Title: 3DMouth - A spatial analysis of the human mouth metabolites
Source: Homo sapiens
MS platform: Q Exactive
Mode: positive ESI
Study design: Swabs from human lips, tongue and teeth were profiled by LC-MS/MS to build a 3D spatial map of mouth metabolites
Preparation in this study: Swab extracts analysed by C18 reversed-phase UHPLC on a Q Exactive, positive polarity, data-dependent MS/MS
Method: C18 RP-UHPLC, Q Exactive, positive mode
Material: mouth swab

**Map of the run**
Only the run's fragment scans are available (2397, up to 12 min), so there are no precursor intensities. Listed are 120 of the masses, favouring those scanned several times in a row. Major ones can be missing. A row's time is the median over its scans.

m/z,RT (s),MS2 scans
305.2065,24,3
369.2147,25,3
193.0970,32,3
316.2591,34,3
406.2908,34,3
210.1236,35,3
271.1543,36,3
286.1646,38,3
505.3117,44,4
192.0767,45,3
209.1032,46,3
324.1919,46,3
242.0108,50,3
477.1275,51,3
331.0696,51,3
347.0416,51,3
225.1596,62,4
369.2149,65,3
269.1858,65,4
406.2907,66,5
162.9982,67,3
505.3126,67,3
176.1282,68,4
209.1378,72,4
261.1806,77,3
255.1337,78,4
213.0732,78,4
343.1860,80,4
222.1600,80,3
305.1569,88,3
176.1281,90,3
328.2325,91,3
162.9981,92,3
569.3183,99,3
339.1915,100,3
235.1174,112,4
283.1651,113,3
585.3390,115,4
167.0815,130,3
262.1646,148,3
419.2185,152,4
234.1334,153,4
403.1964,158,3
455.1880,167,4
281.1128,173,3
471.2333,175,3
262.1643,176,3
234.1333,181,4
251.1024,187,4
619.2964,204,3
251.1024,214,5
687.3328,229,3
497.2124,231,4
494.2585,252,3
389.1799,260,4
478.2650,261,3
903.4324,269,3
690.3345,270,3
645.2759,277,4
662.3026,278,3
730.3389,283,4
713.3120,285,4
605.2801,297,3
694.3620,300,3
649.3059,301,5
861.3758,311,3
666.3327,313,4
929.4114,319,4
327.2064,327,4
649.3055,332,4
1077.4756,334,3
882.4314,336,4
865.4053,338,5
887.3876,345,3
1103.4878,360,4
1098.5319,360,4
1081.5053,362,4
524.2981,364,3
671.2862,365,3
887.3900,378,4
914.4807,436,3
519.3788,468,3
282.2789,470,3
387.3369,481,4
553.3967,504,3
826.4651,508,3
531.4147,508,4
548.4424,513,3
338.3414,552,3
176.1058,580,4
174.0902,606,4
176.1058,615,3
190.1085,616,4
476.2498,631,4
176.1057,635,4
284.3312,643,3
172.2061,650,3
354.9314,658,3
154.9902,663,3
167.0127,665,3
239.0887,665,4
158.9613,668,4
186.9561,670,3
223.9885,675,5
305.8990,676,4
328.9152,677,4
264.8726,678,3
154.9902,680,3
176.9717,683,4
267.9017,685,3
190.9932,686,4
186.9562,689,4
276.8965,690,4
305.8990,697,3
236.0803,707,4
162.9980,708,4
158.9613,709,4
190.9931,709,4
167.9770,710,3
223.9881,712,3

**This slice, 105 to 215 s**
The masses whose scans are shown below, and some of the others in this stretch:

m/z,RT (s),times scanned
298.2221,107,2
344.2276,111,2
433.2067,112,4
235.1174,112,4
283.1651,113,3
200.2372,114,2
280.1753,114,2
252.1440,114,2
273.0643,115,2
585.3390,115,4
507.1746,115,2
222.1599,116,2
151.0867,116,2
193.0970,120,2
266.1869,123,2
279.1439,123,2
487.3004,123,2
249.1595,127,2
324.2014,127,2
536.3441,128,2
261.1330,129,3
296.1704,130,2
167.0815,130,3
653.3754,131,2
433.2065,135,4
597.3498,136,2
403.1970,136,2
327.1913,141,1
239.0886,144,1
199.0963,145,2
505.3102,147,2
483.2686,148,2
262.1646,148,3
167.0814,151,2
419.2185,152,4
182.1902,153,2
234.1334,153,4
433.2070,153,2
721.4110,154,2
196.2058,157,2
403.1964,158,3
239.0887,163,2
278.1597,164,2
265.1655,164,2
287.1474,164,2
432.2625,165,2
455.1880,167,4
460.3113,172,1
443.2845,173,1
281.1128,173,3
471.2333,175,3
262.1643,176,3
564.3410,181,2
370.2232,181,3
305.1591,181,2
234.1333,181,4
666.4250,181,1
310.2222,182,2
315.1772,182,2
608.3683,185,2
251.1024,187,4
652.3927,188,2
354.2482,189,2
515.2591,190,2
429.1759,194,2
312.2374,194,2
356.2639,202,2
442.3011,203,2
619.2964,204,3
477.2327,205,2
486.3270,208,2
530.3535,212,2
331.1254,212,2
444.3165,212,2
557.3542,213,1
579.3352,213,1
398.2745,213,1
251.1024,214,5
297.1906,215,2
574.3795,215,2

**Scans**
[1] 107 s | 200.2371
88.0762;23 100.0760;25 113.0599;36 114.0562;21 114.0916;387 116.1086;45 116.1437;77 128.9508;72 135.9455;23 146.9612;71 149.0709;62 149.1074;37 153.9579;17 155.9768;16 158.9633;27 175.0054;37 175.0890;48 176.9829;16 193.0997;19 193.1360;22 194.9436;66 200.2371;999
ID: Best ion formula, uncertain: C13H30N+.

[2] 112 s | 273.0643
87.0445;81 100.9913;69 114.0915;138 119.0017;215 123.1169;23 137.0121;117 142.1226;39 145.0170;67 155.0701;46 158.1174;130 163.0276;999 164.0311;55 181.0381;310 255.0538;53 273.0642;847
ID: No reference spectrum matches. Formula candidates: C9H13N4O4S+ 0.12. Low-mass fragments fit 87.0445 C4H7O2+.

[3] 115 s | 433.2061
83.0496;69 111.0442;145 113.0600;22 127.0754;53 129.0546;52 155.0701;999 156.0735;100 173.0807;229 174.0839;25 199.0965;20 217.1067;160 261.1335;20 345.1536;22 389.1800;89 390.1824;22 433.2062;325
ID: Tentatively 1,4,7,14,17,20-hexaoxacyclohexacosane-8,13,21,26-tetrone, O=C1CCCCC(=O)OCCOCCOC(=O)CCCCC(=O)OCCOCCO1 (C20H32O10, [M+H]+). Class: Carboxylic acids and derivatives.
Ranked candidates for C20H32O10 [M+H]+: 1,4,7,14,17,20-hexaoxacyclohexacosane-8,13,21,26-tetrone, O=C1CCCCC(=O)OCCOCCOC(=O)CCCCC(=O)OCCOCCO1 (0.67); not listed (0.33)
Peak formulas, by exact mass: 433.2062: C20H33O10+ precursor; 389.1800: C18H29O9+ (loss of C2H4O); 217.1067: C10H17O5+; 173.0807: C8H13O4+; 129.0546: C6H9O3+; 127.0754: C7H11O2+; 111.0442: C6H7O2+; 83.0496: C5H7O+

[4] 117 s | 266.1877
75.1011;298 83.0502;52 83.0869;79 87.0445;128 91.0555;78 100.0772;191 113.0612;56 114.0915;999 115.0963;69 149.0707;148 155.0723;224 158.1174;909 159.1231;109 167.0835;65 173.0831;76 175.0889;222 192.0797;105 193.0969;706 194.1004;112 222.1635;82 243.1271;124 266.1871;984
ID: Ion formula C14H24N3O2+; adduct and structure open. A better scan would help confirm this.
Peak formulas, by exact mass: 266.1871: C14H24N3O2+ precursor; 193.0969: C10H13N2O2+ (loss of C4H11N); 158.1174: C8H16NO2+; 149.0707: C8H9N2O+; 114.0915: C6H12NO+; 113.0612: C6H9O2+; 100.0772: C5H10NO+; 91.0555: C7H7+; 87.0445: C4H7O2+; 83.0869: C6H11+; 83.0502: C5H7O+

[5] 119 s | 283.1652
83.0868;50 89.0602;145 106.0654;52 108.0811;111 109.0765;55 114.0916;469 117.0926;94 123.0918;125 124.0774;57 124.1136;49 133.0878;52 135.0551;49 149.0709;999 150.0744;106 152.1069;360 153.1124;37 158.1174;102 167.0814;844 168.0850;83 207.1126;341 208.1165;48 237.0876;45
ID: Best ion formula, uncertain: C14H23N2O4+.
Peak formulas, by exact mass: 207.1126: C11H15N2O2+ (loss of C3H8O2); 167.0814: C8H11N2O2+; 158.1174: C8H16NO2+; 152.1069: C9H14NO+; 149.0709: C8H9N2O+; 135.0551: C7H7N2O+; 124.1136: C8H14N+; 123.0918: C7H11N2+; 117.0926: C6H13O2+; 114.0916: C6H12NO+; 109.0765: C6H9N2+; 108.0811: C7H10N+; 106.0654: C7H8N+; 83.0868: C6H11+

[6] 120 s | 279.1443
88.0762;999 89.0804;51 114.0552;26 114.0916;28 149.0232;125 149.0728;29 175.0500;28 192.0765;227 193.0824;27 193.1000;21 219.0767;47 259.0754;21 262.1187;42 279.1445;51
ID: C13H19N4O3+; most likely C13H18N4O3 as [M+H]+. No structure assigned.
Peak formulas, by exact mass: 279.1445: C13H19N4O3+ precursor; 262.1187: C13H16N3O3+ (loss of NH3); 219.0767: C11H11N2O3+ (loss of C2H8N2); 192.0765: C9H10N3O2+ (loss of C4H9NO); 149.0232: C8H5O3+; 88.0762: C4H10NO+

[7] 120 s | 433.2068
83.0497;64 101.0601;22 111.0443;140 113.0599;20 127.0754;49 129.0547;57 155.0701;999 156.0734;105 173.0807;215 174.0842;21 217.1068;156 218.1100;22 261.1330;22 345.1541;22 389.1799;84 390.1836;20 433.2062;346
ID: Tentatively 1,4,7,14,17,20-hexaoxacyclohexacosane-8,13,21,26-tetrone, O=C1CCCCC(=O)OCCOCCOC(=O)CCCCC(=O)OCCOCCO1 (C20H32O10, [M+H]+).
Ranked candidates for C20H32O10 [M+H]+: 1,4,7,14,17,20-hexaoxacyclohexacosane-8,13,21,26-tetrone, O=C1CCCCC(=O)OCCOCCOC(=O)CCCCC(=O)OCCOCCO1 (0.67); not listed (0.33)
Peak formulas, by exact mass: 433.2062: C20H33O10+ precursor; 389.1799: C18H29O9+ (loss of C2H4O); 217.1068: C10H17O5+; 173.0807: C8H13O4+; 129.0547: C6H9O3+; 127.0754: C7H11O2+; 111.0443: C6H7O2+; 83.0497: C5H7O+

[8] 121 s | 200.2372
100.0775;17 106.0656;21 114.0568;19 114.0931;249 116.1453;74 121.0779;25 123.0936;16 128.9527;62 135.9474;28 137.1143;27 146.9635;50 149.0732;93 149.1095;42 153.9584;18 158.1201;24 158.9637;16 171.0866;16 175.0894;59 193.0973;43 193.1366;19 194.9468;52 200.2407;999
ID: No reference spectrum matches. No formula scored well.

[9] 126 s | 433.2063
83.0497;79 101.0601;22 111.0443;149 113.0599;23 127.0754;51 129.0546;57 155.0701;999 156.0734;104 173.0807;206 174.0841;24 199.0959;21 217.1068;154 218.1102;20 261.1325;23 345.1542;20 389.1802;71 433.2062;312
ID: Tentatively 1,4,7,14,17,20-hexaoxacyclohexacosane-8,13,21,26-tetrone, O=C1CCCCC(=O)OCCOCCOC(=O)CCCCC(=O)OCCOCCO1 (C20H32O10, [M+H]+).
Ranked candidates for C20H32O10 [M+H]+: 1,4,7,14,17,20-hexaoxacyclohexacosane-8,13,21,26-tetrone, O=C1CCCCC(=O)OCCOCCOC(=O)CCCCC(=O)OCCOCCO1 (0.67); not listed (0.33)
Peak formulas, by exact mass: 433.2062: C20H33O10+ precursor; 389.1802: C18H29O9+ (loss of C2H4O); 217.1068: C10H17O5+; 173.0807: C8H13O4+; 129.0546: C6H9O3+; 127.0754: C7H11O2+; 111.0443: C6H7O2+; 83.0497: C5H7O+

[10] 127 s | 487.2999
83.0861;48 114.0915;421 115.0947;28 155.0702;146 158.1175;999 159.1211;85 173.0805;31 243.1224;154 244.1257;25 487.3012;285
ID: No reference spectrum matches. Formula candidates: C28H43N2O3S+ 0.21; C24H43N2O8+ 0.11.

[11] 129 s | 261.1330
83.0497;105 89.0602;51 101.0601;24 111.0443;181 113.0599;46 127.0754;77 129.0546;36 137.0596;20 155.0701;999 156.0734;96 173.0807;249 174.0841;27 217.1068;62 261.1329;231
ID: Probably not a sample metabolite as such: magnesium adduct ion, MgC12H19N3O2+.

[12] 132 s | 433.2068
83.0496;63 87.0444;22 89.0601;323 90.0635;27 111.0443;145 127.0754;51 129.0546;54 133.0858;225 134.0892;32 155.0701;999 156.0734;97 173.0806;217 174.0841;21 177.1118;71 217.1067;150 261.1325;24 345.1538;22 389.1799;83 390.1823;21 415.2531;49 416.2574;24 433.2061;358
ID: [M+H]+ of C20H32O10; a weak lead is 1,4,7,14,17,20-hexaoxacyclohexacosane-8,13,21,26-tetrone, O=C1CCCCC(=O)OCCOCCOC(=O)CCCCC(=O)OCCOCCO1 or something close to it.
Ranked candidates for C20H32O10 [M+H]+: 1,4,7,14,17,20-hexaoxacyclohexacosane-8,13,21,26-tetrone, O=C1CCCCC(=O)OCCOCCOC(=O)CCCCC(=O)OCCOCCO1 (0.33); not listed (0.67)
Peak formulas, by exact mass: 433.2061: C20H33O10+ precursor; 389.1799: C18H29O9+ (loss of C2H4O); 217.1067: C10H17O5+; 177.1118: C8H17O4+; 173.0806: C8H13O4+; 133.0858: C6H13O3+; 129.0546: C6H9O3+; 127.0754: C7H11O2+; 111.0443: C6H7O2+; 89.0601: C4H9O2+; 83.0496: C5H7O+

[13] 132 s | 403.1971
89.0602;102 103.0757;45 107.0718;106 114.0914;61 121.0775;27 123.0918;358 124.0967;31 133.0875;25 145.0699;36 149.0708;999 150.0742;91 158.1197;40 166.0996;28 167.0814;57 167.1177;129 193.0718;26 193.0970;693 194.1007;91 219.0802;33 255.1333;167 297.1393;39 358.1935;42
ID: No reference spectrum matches. No formula scored well. Low-mass fragments fit 123.0918 C7H11N2+, 89.0602 C4H9O2+.

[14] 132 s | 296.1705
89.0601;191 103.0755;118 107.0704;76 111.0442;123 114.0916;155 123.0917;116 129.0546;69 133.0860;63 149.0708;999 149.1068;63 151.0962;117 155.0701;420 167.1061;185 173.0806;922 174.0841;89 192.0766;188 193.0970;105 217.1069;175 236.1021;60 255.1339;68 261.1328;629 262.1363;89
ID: Ion formula C12H26NO7+; adduct and structure open.

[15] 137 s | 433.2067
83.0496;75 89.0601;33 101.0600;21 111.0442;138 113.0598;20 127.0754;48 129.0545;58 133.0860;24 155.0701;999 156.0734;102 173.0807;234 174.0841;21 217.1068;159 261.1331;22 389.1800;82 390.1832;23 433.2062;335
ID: Tentatively 1,4,7,14,17,20-hexaoxacyclohexacosane-8,13,21,26-tetrone, O=C1CCCCC(=O)OCCOCCOC(=O)CCCCC(=O)OCCOCCO1 (C20H32O10, [M+H]+). Class: Carboxylic acids and derivatives.
Ranked candidates for C20H32O10 [M+H]+: 1,4,7,14,17,20-hexaoxacyclohexacosane-8,13,21,26-tetrone, O=C1CCCCC(=O)OCCOCCOC(=O)CCCCC(=O)OCCOCCO1 (0.67); not listed (0.33)
Peak formulas, by exact mass: 433.2062: C20H33O10+ precursor; 389.1800: C18H29O9+ (loss of C2H4O); 217.1068: C10H17O5+; 173.0807: C8H13O4+; 129.0545: C6H9O3+; 127.0754: C7H11O2+; 111.0442: C6H7O2+; 83.0496: C5H7O+

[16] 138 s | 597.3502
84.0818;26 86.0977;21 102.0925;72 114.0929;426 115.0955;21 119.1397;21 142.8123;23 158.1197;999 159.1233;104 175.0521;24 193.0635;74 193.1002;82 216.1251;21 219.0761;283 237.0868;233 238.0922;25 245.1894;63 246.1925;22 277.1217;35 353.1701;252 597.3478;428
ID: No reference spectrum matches. No formula scored well. Low-mass fragments fit 114.0929 C6H12NO+, 102.0925 C5H12NO+.

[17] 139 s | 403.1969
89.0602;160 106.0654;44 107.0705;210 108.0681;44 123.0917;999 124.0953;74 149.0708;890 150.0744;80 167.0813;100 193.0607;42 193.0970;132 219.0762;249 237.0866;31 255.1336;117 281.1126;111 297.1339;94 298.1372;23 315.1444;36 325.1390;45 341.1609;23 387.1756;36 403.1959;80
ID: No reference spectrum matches. Formula candidates: C20H27N4O5+ 0.23. Low-mass fragments fit 123.0917 C7H11N2+, 107.0705 C4H11O3+, 89.0602 C4H9O2+. Commonly read as 89.0602 (polyethylene glycol unit), though other structures fit.

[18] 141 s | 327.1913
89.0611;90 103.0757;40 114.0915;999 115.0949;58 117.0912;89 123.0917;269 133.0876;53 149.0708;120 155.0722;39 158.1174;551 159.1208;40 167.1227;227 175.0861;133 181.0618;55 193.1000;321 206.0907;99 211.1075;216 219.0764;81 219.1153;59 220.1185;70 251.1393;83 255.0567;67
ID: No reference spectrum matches. Formula candidates: C16H27N2O5+ 0.37. Low-mass fragments fit 123.0917 C7H11N2+, 89.0611 C4H9O2+.

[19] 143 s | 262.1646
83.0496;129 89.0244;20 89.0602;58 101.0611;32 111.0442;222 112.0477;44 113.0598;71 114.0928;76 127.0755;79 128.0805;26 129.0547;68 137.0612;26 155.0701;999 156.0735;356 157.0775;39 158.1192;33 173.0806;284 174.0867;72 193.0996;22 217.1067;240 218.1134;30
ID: Best ion formula, uncertain: C12H24NO5+. A better scan would help confirm this. Some main peaks are unassigned, so the spectrum may be mixed.

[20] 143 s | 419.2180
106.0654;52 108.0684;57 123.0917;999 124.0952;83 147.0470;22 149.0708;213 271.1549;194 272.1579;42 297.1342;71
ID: [M+H]+ of C23H26N6O2; a weak lead is Cc1ccc(NC(=O)NC(C)c2ccccn2)cc1NC(=O)NC(C)c1ccccn1 or something close to it. Class: Benzene and substituted derivatives.
Peak formulas, by exact mass: 297.1342: C16H17N4O2+; 271.1549: C15H19N4O+; 149.0708: C8H9N2O+; 123.0917: C7H11N2+; 106.0654: C7H8N+

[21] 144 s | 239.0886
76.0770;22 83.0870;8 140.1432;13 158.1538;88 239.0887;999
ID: Ion formula C10H16NaO5+; adduct and structure open. Another ion of the same compound would help confirm this.

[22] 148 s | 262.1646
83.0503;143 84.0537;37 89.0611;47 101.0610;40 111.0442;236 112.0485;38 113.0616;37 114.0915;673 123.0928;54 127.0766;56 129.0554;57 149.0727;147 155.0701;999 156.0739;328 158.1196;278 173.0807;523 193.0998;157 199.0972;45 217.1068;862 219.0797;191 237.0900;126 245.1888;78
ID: C12H24NO5+; most likely C12H23NO5 as [M+H]+. No structure assigned.
Peak formulas, by exact mass: 217.1068: C10H17O5+ (loss of C2H7N); 199.0972: C10H15O4+; 173.0807: C8H13O4+ (loss of C4H11NO); 129.0554: C6H9O3+; 127.0766: C7H11O2+; 114.0915: C6H12NO+; 111.0442: C6H7O2+; 101.0610: C5H9O2+; 89.0611: C4H9O2+; 83.0503: C5H7O+

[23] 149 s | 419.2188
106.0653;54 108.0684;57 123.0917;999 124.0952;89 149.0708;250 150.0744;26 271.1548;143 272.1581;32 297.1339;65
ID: [M+H]+ of C23H26N6O2; a weak lead is Cc1ccc(NC(=O)NC(C)c2ccccn2)cc1NC(=O)NC(C)c1ccccn1 or something close to it.
Peak formulas, by exact mass: 297.1339: C16H17N4O2+; 271.1548: C15H19N4O+; 149.0708: C8H9N2O+; 123.0917: C7H11N2+; 106.0653: C7H8N+

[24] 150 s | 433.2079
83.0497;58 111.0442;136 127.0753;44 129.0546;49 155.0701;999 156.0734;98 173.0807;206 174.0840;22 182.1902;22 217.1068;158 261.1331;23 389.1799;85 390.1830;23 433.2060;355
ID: Tentatively 1,4,7,14,17,20-hexaoxacyclohexacosane-8,13,21,26-tetrone, O=C1CCCCC(=O)OCCOCCOC(=O)CCCCC(=O)OCCOCCO1 (C20H32O10, [M+H]+). Class: Carboxylic acids and derivatives.
Ranked candidates for C20H32O10 [M+H]+: 1,4,7,14,17,20-hexaoxacyclohexacosane-8,13,21,26-tetrone, O=C1CCCCC(=O)OCCOCCOC(=O)CCCCC(=O)OCCOCCO1 (0.67); not listed (0.33)
Peak formulas, by exact mass: 433.2060: C20H33O10+ precursor; 389.1799: C18H29O9+ (loss of C2H4O); 217.1068: C10H17O5+; 173.0807: C8H13O4+; 129.0546: C6H9O3+; 127.0753: C7H11O2+; 111.0442: C6H7O2+; 83.0497: C5H7O+

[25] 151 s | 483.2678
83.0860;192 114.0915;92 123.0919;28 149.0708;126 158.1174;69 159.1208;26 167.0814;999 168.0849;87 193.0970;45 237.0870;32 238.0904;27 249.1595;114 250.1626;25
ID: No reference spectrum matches. Formula candidates: C28H39N2O3S+ 0.15. Low-mass fragments fit 83.0860 C6H11+.

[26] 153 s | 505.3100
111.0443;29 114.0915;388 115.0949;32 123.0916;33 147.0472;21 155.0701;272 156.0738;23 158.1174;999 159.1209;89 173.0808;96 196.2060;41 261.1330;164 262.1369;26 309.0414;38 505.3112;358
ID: Best ion formula, uncertain: C24H45N2O9+.
Peak formulas, by exact mass: 505.3112: C24H45N2O9+ precursor; 261.1330: C12H21O6+; 196.2060: C13H26N+; 173.0808: C8H13O4+; 158.1174: C8H16NO2+; 114.0915: C6H12NO+

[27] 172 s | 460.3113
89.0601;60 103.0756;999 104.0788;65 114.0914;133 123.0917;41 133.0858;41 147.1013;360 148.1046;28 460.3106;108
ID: Tentatively COCCOCCOCCOCCOCCOCCOCCOCCOCCOC (C20H42O10, [M+NH4]+). Class: Organooxygen compounds.
Ranked candidates for C20H42O10 [M+NH4]+: COCCOCCOCCOCCOCCOCCOCCOCCOCCOC (0.64); not listed (0.36)
Peak formulas, by exact mass: 460.3106: C20H46NO10+ precursor; 147.1013: C7H15O3+; 133.0858: C6H13O3+; 103.0756: C5H11O2+; 89.0601: C4H9O2+

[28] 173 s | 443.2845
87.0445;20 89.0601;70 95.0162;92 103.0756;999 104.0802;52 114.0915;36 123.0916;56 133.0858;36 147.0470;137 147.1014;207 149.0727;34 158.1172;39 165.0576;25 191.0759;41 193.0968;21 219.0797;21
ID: Comes out with scan 27, and the two masses fit one molecule, C20H42O10, as [M+NH4]+ there and [M+H]+ here. So this ion is probably C20H43O10+.
Peak formulas, by exact mass: 147.1014: C7H15O3+; 103.0756: C5H11O2+; 89.0601: C4H9O2+

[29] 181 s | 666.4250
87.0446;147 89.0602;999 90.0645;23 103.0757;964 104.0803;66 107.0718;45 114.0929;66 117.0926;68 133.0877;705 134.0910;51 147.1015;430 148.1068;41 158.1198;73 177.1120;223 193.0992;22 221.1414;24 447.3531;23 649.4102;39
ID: Ion formula C29H64NO15+; adduct and structure open. Class: Organooxygen compounds.
Peak formulas, by exact mass: 177.1120: C8H17O4+; 147.1015: C7H15O3+; 117.0926: C6H13O2+; 107.0718: C4H11O3+; 103.0757: C5H11O2+; 89.0602: C4H9O2+; 87.0446: C4H7O2+

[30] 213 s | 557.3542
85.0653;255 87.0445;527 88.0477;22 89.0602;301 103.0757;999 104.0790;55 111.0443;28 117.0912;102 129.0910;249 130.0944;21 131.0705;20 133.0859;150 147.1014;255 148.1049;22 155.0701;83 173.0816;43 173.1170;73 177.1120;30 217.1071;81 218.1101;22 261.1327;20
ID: Tentatively C=CCOCCOCCOCCOCCOCCOCCOCCOCCOCCOCCOCCOC (C26H52O12, [M+H]+). Class: Organooxygen compounds.
Ranked candidates for C26H52O12 [M+H]+: C=CCOCCOCCOCCOCCOCCOCCOCCOCCOCCOCCOCCOC (0.61); COCCOCCOCCOCCOCCOCCOCCOCCOCCOCCOC1CCCCO1 (0.06); C=COCCCOCCOCCOCCOCCOCCOCCOCCOCCOCCOCCOC (0.03); not listed (0.30)
Peak formulas, by exact mass: 217.1071: C10H17O5+; 173.1170: C9H17O3+; 173.0816: C8H13O4+; 147.1014: C7H15O3+; 133.0859: C6H13O3+; 129.0910: C7H13O2+; 117.0912: C6H13O2+; 103.0757: C5H11O2+; 89.0602: C4H9O2+; 87.0445: C4H7O2+; 85.0653: C5H9O+

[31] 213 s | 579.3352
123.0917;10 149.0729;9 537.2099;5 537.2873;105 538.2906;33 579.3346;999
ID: Comes out with scan 30, and together they fit one molecule, C26H52O12, as [M+H]+ there and [M+Na]+ here. So this ion is probably C26H52NaO12+.
Peak formulas, by exact mass: 579.3346: C26H52NaO12+ precursor; 537.2873: C23H46NaO12+ (loss of C3H6)

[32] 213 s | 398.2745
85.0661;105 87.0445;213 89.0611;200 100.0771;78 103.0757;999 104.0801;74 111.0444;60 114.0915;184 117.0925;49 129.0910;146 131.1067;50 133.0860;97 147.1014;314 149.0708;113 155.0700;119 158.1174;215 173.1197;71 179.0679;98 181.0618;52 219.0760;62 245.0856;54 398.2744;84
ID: Ion formula C18H40NO8+; adduct and structure open. Class: Organooxygen compounds.
Peak formulas, by exact mass: 398.2744: C18H40NO8+ precursor; 158.1174: C8H16NO2+; 147.1014: C7H15O3+; 133.0860: C6H13O3+; 131.1067: C7H15O2+; 129.0910: C7H13O2+; 117.0925: C6H13O2+; 111.0444: C6H7O2+; 103.0757: C5H11O2+; 89.0611: C4H9O2+; 87.0445: C4H7O2+; 85.0661: C5H9O+

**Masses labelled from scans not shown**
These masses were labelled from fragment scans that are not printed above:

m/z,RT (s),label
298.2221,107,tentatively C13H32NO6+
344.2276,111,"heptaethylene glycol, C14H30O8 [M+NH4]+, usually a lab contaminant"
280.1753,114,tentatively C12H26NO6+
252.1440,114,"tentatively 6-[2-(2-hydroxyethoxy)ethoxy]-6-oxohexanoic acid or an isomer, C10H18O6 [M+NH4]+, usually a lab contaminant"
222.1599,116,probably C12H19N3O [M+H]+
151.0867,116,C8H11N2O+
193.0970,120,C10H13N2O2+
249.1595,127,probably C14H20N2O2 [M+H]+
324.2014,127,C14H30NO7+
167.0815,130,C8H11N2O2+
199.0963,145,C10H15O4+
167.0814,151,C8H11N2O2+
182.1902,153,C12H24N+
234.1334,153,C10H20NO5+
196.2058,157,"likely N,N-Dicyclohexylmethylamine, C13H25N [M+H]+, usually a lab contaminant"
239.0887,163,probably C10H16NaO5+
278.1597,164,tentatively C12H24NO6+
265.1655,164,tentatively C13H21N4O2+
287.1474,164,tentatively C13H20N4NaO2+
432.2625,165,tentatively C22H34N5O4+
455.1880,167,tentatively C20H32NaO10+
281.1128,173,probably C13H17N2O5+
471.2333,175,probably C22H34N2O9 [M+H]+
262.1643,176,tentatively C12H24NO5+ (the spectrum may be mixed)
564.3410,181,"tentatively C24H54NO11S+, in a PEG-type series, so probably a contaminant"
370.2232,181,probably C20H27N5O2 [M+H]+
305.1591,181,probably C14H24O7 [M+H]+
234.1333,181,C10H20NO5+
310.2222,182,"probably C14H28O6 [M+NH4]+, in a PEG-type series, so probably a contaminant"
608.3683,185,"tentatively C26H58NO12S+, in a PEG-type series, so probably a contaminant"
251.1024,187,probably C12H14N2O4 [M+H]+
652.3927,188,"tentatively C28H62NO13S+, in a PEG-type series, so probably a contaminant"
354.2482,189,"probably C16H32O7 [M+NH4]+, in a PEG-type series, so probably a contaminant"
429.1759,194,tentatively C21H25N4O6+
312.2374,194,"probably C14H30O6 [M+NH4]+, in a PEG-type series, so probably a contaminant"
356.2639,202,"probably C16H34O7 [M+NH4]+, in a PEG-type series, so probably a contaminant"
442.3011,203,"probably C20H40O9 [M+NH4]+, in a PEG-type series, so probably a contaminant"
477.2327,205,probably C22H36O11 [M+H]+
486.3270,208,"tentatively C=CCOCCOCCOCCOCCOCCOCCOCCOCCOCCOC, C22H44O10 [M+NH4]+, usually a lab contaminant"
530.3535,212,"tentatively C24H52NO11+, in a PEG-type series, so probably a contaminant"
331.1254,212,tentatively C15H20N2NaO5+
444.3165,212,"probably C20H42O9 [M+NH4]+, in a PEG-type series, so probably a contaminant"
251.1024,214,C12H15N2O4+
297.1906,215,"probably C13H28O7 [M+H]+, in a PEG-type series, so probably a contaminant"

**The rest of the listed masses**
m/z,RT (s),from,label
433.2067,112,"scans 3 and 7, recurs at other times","tentatively 1,4,7,14,17,20-hexaoxacyclohexacosane-8,13,21,26-tetrone, C20H32O10 [M+H]+, usually a lab contaminant (perhaps background, or a peak's tail)"
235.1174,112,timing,"probably [M+H]+ of the molecule that gives 252.1440 (C10H18O6), usually a lab contaminant"
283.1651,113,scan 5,tentatively C14H23N2O4+
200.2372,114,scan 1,tentatively C13H30N+
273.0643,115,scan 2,unknown
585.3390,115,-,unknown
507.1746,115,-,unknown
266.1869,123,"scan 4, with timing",probably [M+NH4]+ of the molecule that gives 249.1595 (C14H20N2O2)
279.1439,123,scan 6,probably C13H18N4O3 [M+H]+
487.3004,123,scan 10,unknown
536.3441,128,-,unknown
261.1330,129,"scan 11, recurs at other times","probably a magnesium adduct ion (perhaps background, or a peak's tail)"
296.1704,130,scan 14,probably C12H26NO7+
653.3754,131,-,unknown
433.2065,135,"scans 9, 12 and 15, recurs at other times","tentatively 1,4,7,14,17,20-hexaoxacyclohexacosane-8,13,21,26-tetrone, C20H32O10 [M+H]+, usually a lab contaminant (perhaps background, or a peak's tail)"
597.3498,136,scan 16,unknown
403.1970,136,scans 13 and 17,unknown
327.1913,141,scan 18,unknown
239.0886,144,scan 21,probably C10H16NaO5+
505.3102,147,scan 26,tentatively C24H45N2O9+
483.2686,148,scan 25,unknown
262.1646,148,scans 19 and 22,probably C12H23NO5 [M+H]+
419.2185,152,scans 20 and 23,"tentatively Cc1ccc(NC(=O)NC(C)c2ccccn2)cc1NC(=O)NC(C)c1ccccn1 or an isomer, C23H26N6O2 [M+H]+"
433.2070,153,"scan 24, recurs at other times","tentatively 1,4,7,14,17,20-hexaoxacyclohexacosane-8,13,21,26-tetrone, C20H32O10 [M+H]+, usually a lab contaminant (perhaps background, or a peak's tail)"
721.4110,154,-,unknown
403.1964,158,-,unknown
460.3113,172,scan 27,"tentatively COCCOCCOCCOCCOCCOCCOCCOCCOCCOC, C20H42O10 [M+NH4]+, usually a lab contaminant"
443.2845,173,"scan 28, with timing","probably [M+H]+ of the molecule that gives 460.3113 (tentatively COCCOCCOCCOCCOCCOCCOCCOCCOCCOC), usually a lab contaminant"
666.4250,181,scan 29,"C29H64NO15+, in a PEG-type series, so probably a contaminant"
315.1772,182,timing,"probably [M+Na]+ of the molecule that gives 310.2222 (C14H28O6), in a PEG-type series, so probably a contaminant"
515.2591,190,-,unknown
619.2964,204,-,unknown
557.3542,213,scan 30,"tentatively C=CCOCCOCCOCCOCCOCCOCCOCCOCCOCCOCCOCCOC, C26H52O12 [M+H]+, usually a lab contaminant"
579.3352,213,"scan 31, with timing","probably [M+Na]+ of the molecule that gives 557.3542 (tentatively C=CCOCCOCCOCCOCCOCCOCCOCCOCCOCCOCCOCCOC), usually a lab contaminant"
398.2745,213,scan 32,"C18H40NO8+, in a PEG-type series, so probably a contaminant"
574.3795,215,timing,"probably [M+NH4]+ of the molecule that gives 557.3542 (tentatively C=CCOCCOCCOCCOCCOCCOCCOCCOCCOCCOCCOCCOC), usually a lab contaminant"

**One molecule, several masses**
- At 114 s, 2 masses probably come from one molecule, tentatively 6-[2-(2-hydroxyethoxy)ethoxy]-6-oxohexanoic acid or an isomer (C10H18O6), usually a lab contaminant: 252.1440 [M+NH4]+ and 235.1174 [M+H]+.
- At 127 s, 2 masses probably come from one molecule, C14H20N2O2: 249.1595 [M+H]+ and 266.1869 [M+NH4]+.
- At 172 s, 2 masses probably come from one molecule, tentatively COCCOCCOCCOCCOCCOCCOCCOCCOCCOC (C20H42O10), usually a lab contaminant: 460.3113 [M+NH4]+ and 443.2845 [M+H]+.
- At 182 s, 2 masses probably come from one molecule, C14H28O6, in a PEG-type series, so probably a contaminant: 310.2222 [M+NH4]+ and 315.1772 [M+Na]+.
- At 213 s, 3 masses probably come from one molecule, tentatively C=CCOCCOCCOCCOCCOCCOCCOCCOCCOCCOCCOCCOC (C26H52O12), usually a lab contaminant: 557.3542 [M+H]+, 579.3352 [M+Na]+ and 574.3795 [M+NH4]+.